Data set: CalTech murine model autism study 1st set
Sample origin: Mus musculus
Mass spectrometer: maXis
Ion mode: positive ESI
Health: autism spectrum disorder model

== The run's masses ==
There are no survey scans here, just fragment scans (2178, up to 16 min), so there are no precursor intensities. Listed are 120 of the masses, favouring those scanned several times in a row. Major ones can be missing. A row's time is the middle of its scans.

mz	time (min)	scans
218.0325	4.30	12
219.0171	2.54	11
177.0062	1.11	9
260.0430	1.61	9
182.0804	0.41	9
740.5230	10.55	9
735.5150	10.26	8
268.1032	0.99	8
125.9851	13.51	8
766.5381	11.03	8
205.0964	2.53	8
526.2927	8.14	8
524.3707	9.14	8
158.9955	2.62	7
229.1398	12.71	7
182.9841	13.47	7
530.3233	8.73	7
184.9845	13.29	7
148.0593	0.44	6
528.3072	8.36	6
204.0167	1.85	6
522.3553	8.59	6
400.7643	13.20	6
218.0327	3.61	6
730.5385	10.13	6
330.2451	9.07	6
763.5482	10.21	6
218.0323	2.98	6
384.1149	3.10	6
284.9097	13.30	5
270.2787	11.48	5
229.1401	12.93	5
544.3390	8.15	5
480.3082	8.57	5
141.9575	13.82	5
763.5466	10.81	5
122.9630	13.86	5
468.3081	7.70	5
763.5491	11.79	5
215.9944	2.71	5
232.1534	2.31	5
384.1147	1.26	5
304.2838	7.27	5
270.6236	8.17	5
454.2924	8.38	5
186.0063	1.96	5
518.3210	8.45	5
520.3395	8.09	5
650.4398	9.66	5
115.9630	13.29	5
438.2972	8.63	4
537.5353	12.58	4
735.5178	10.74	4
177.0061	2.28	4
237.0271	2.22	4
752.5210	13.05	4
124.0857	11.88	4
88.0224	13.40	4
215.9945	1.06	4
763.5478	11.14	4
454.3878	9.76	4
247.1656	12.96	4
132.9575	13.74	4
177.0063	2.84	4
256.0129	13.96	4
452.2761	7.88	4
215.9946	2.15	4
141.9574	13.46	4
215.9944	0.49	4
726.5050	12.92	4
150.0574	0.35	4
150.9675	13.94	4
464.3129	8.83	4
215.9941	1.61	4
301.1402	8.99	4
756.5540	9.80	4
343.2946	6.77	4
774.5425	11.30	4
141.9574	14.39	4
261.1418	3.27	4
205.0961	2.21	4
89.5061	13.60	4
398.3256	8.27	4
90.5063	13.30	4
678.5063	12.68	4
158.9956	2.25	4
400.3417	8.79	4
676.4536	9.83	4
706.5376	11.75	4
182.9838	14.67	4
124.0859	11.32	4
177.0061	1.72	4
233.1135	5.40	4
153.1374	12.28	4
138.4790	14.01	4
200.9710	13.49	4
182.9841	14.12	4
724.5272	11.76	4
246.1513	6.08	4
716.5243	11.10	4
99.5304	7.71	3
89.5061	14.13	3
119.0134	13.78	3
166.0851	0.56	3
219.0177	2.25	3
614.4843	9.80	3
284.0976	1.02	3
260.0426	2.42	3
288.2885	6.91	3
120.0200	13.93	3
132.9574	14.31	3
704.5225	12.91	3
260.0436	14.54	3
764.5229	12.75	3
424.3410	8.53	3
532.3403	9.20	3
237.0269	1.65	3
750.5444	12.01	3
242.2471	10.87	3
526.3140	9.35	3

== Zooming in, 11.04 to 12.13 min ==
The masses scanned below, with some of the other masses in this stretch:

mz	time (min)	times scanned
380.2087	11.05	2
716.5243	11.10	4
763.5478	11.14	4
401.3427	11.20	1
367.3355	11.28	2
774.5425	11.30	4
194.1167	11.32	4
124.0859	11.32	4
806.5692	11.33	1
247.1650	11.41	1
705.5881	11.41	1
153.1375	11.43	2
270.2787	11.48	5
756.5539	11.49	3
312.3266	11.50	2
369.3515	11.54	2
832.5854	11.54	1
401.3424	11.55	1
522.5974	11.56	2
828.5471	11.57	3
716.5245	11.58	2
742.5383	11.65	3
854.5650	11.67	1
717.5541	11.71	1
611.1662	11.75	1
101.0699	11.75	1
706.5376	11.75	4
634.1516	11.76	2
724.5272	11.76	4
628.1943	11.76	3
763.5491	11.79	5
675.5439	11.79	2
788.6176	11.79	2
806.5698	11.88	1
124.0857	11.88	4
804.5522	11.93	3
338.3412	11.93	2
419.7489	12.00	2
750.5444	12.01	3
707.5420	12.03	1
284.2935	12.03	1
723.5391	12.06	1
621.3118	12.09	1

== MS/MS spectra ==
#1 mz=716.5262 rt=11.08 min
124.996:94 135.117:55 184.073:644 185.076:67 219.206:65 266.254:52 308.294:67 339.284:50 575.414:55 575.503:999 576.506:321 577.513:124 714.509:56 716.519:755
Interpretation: The ion is C39H75NO8P+. Class: Glycerophospholipids.
Peak assignments: 135.117: C10H15+ | 184.073: C5H15NO4P+ | 308.294: C20H38NO+ | 575.503: C37H67O4+ | 577.513: C37H69O4+ | 716.519: C39H75NO8P+ precursor

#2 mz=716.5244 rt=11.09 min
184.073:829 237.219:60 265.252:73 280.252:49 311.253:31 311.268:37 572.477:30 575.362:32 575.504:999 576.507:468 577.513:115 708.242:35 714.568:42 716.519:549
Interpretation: The ion is C39H75NO8P+. Class: Glycerophospholipids.
Peak assignments: 184.073: C5H15NO4P+ | 237.219: C16H29O+ | 265.252: C18H33O+ | 575.504: C37H67O4+ | 716.519: C39H75NO8P+ precursor

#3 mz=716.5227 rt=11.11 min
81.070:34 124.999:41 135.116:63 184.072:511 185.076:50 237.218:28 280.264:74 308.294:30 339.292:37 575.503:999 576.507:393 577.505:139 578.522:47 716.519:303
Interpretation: The ion is C39H75NO8P+. Class: Glycerophospholipids.
Peak assignments: 124.999: C2H6O4P+ | 135.116: C10H15+ | 184.072: C5H15NO4P+ | 280.264: C18H34NO+ | 575.503: C37H67O4+ | 716.519: C39H75NO8P+ precursor

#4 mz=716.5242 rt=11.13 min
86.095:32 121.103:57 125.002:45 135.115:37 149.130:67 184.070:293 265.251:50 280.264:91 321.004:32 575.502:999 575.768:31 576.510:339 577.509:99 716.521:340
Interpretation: The ion is C39H75NO8P+.
Peak assignments: 265.251: C18H33O+ | 280.264: C18H34NO+ | 575.502: C37H67O4+ | 576.510: C33H71NO4P+ | 716.521: C39H75NO8P+ precursor

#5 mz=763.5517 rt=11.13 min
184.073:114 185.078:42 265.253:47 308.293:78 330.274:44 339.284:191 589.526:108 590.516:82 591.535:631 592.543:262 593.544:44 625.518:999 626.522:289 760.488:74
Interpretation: Tentative composition C41H80O10P+.
Peak assignments: 265.253: C18H33O+ | 589.526: C35H74O4P+ | 591.535: C38H71O4+ | 625.518: C34H74O7P+

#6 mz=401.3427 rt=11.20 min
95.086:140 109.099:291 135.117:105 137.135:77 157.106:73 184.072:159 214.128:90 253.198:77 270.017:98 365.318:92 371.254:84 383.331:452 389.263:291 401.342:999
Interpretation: Precursor loses H2O to 383.331.

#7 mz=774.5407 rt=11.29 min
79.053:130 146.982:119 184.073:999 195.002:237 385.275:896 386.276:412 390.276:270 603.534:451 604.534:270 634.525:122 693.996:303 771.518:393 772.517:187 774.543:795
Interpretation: The ion is C45H77NO7P+.
Peak assignments: 79.053: C6H7+ | 184.073: C5H15NO4P+ | 603.534: C39H71O4+ | 774.543: C45H77NO7P+ precursor

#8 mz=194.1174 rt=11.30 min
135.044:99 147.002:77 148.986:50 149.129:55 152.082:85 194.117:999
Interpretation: The ion is C11H16NO2+.
Peak assignments: 135.044: C8H7O2+ loss of C3H9N | 152.082: C9H12O2+• | 194.117: C11H16NO2+ precursor

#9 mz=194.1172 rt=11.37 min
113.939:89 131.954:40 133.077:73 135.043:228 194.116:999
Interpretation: The ion is C11H16NO2+.
Peak assignments: 135.043: C8H7O2+ loss of C3H9N | 194.116: C11H16NO2+ precursor

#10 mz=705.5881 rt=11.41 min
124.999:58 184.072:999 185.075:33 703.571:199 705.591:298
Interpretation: Lipid: SM 34:0;O2 (C39H81N2O6P, [M+H]+). Sum composition; the individual chains are not resolved.
Peak assignments: 124.999: C2H6O4P+ | 184.072: C5H15NO4P+ | 705.591: C39H82N2O6P+ precursor

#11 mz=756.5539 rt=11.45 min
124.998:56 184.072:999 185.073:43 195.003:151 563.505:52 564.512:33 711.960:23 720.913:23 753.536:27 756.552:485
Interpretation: PC 34:3, C42H78NO8P, [M+H]+; phosphatidylcholine by its class-specific fragments. Only the total of carbons and double bonds is known.
Peak assignments: 124.998: C2H6O4P+ | 184.072: C5H15NO4P+ | 195.003: C5H8O6P+ | 756.552: C42H79NO8P+ precursor

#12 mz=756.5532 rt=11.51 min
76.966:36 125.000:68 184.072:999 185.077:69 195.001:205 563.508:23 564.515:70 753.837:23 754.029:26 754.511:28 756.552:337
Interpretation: PC 34:3, C42H78NO8P, [M+H]+; phosphatidylcholine by its class-specific fragments. Only the total of carbons and double bonds is known.
Peak assignments: 125.000: C2H6O4P+ | 184.072: C5H15NO4P+ | 564.515: C39H66NO+ | 756.552: C42H79NO8P+ precursor

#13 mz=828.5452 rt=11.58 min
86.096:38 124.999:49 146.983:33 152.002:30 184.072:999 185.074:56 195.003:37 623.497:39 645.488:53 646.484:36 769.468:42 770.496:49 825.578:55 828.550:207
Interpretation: Likely formula C48H78NO8P ([M+H]+, ion C48H79NO8P+).
Peak assignments: 124.999: C2H6O4P+ | 184.072: C5H15NO4P+ | 828.550: C48H79NO8P+ precursor

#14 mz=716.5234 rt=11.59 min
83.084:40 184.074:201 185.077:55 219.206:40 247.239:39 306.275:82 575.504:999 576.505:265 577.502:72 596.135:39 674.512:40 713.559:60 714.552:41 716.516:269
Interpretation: The ion is C39H75NO8P+. Class: Glycerophospholipids.
Peak assignments: 83.084: C6H11+ | 575.504: C37H67O4+ | 674.512: C37H73NO7P+ loss of C2H2O | 716.516: C39H75NO8P+ precursor

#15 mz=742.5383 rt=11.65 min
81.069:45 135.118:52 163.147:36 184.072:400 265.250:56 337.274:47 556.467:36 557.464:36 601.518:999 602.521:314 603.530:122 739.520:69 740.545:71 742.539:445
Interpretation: The ion is C41H77NO8P+.
Peak assignments: 81.069: C6H9+ | 184.072: C5H15NO4P+ | 265.250: C18H33O+ | 601.518: C39H69O4+ | 603.530: C39H71O4+ | 742.539: C41H77NO8P+ precursor

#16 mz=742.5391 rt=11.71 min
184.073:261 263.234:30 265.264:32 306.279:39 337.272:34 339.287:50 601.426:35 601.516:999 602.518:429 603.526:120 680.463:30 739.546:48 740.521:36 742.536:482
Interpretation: The ion is C41H77NO8P+.
Peak assignments: 184.073: C5H15NO4P+ | 339.287: C21H39O3+ | 601.516: C39H69O4+ | 742.536: C41H77NO8P+ precursor

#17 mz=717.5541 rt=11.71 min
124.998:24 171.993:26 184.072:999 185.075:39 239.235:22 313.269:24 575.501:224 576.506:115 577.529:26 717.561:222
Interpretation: Formula candidates: C39H78N2O7P+ 0.22.

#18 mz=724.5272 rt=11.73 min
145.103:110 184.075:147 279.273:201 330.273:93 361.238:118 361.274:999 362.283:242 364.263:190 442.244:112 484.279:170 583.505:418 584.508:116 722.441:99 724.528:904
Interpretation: The ion is C41H75NO7P+. Class: Glycerophospholipids.
Peak assignments: 184.075: C12H10NO+ | 361.238: C25H31NO+• | 362.283: C26H36N+ | 364.263: C25H34NO+ | 442.244: C23H39O6P+• | 484.279: C25H43NO6P+ | 583.505: C39H67O3+ | 724.528: C41H75NO7P+ precursor

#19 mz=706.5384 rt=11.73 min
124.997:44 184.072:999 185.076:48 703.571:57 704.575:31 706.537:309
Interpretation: phosphatidylcholine; PC 30:0; C38H76NO8P; [M+H]+. Only the total of carbons and double bonds is known.
Peak assignments: 184.072: C5H15NO4P+ | 706.537: C38H77NO8P+ precursor

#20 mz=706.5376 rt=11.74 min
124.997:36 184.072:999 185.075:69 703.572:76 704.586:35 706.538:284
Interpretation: [M+H]+ of PC 30:0, C38H76NO8P (rule-based lipid annotation). Sum composition; the individual chains are not resolved.
Peak assignments: 184.072: C5H15NO4P+ | 706.538: C38H77NO8P+ precursor

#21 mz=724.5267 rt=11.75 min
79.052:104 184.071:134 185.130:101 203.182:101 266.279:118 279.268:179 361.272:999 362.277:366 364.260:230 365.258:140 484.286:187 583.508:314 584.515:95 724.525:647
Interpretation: The ion is C41H75NO7P+. Class: Glycerophospholipids.
Peak assignments: 185.130: C14H17+ | 279.268: C19H35O+ | 361.272: C23H37O3+ | 583.508: C39H67O3+ | 584.515: C35H71NO3P+ | 724.525: C41H75NO7P+ precursor

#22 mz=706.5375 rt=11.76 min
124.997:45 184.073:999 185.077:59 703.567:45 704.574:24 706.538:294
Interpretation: Lipid: PC 30:0 (C38H76NO8P, [M+H]+). Sum composition; the individual chains are not resolved.
Peak assignments: 184.073: C5H15NO4P+ | 706.538: C38H77NO8P+ precursor

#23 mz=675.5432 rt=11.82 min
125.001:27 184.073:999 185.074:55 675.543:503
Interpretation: Likely formula C37H75N2O6P ([M+H]+, ion C37H76N2O6P+).
Peak assignments: 184.073: C5H15NO4P+ | 675.543: C37H76N2O6P+ precursor

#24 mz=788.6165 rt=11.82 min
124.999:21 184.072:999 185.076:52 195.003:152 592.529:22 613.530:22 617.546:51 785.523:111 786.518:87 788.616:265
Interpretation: PC 36:1, C44H86NO8P, [M+H]+; phosphatidylcholine by its class-specific fragments.
Peak assignments: 184.072: C5H15NO4P+ | 195.003: C5H8O6P+ | 617.546: C40H73O4+ | 788.616: C44H87NO8P+ precursor

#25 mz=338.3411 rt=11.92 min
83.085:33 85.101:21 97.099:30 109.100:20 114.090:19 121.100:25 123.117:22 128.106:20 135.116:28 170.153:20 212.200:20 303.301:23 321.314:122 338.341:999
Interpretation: Likely formula C22H43NO ([M+H]+, ion C22H44NO+).
Peak assignments: 83.085: C6H11+ | 85.101: C6H13+ | 109.100: C8H13+ | 114.090: C6H12NO+ | 121.100: C9H13+ | 123.117: C9H15+ | 128.106: C7H14NO+ | 135.116: C10H15+ | 170.153: C10H20NO+ | 212.200: C13H26NO+ | 303.301: C22H39+ loss of H2O + NH3 | 321.314: C22H41O+ loss of NH3 | 338.341: C22H44NO+ precursor

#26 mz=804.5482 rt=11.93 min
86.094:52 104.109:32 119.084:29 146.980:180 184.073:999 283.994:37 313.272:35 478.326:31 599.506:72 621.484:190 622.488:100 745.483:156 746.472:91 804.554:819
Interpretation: Lipid PC 38:7 (C46H78NO8P, [M+H]+); chains and positions are not fixed.
Peak assignments: 184.073: C5H15NO4P+ | 746.472: C42H69NO8P+ loss of C4H10 | 804.554: C46H79NO8P+ precursor

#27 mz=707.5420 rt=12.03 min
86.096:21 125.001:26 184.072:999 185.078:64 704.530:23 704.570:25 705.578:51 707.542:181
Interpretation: Probably PC 30:0, C38H76NO8P, as [M+H]+. What was isolated is the M+1 isotope of that ion.

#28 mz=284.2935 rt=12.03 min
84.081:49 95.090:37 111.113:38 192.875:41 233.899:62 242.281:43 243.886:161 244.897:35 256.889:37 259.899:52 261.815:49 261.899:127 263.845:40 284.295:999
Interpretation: Tentative composition C18H38NO+.

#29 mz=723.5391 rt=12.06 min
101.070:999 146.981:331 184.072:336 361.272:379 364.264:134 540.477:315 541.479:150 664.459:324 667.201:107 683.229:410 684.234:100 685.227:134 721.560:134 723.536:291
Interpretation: Tentatively the lipid SM 34:2;O2 (C39H77N2O6P, [M+Na]+).
Peak assignments: 101.070: C4H9N2O+ | 146.981: C2H5NaO4P+ | 364.264: C25H34NO+ | 540.477: C36H62NO2+ | 664.459: C36H68NNaO6P+ loss of C3H9N | 723.536: C39H77N2NaO6P+ precursor

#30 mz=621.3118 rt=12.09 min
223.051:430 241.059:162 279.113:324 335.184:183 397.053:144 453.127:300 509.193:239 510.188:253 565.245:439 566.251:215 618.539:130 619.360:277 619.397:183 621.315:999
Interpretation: Precursor loses C4H8 to 565.245.

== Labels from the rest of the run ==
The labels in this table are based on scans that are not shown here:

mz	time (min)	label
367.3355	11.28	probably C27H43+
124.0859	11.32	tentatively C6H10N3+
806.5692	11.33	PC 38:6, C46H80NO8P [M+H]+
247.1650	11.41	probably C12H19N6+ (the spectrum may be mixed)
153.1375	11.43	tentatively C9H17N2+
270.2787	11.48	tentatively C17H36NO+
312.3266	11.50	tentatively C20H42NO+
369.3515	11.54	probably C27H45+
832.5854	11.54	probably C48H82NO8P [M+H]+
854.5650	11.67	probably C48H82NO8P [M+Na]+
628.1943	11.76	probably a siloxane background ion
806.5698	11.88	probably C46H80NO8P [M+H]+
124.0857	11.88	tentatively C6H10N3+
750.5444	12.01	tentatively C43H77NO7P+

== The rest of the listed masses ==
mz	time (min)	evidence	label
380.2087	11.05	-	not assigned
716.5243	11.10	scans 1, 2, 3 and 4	C39H75NO8P+
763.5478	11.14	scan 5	tentatively C41H80O10P+
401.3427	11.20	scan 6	not assigned
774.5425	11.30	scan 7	C45H77NO7P+
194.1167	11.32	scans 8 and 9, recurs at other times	C11H16NO2+ (perhaps background, or a peak's tail)
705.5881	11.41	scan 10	SM 34:0;O2, C39H81N2O6P [M+H]+
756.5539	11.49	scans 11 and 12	PC 34:3, C42H78NO8P [M+H]+
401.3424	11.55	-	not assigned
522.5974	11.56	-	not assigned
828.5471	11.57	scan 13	probably C48H78NO8P [M+H]+
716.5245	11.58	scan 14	C39H75NO8P+
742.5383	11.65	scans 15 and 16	C41H77NO8P+
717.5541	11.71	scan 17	not assigned
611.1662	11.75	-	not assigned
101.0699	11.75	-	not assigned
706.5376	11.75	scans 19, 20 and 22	PC 30:0, C38H76NO8P [M+H]+
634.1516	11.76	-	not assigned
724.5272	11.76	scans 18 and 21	C41H75NO7P+
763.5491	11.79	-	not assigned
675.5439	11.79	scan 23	probably C37H75N2O6P [M+H]+
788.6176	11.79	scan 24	PC 36:1, C44H86NO8P [M+H]+
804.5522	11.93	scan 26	PC 38:7, C46H78NO8P [M+H]+
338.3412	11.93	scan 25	probably C22H43NO [M+H]+
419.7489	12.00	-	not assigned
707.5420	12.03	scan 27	perhaps an isotope peak of C38H77NO8P+
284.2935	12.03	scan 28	tentatively C18H38NO+
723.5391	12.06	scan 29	tentatively SM 34:2;O2, C39H77N2O6P [M+Na]+
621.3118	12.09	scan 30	not assigned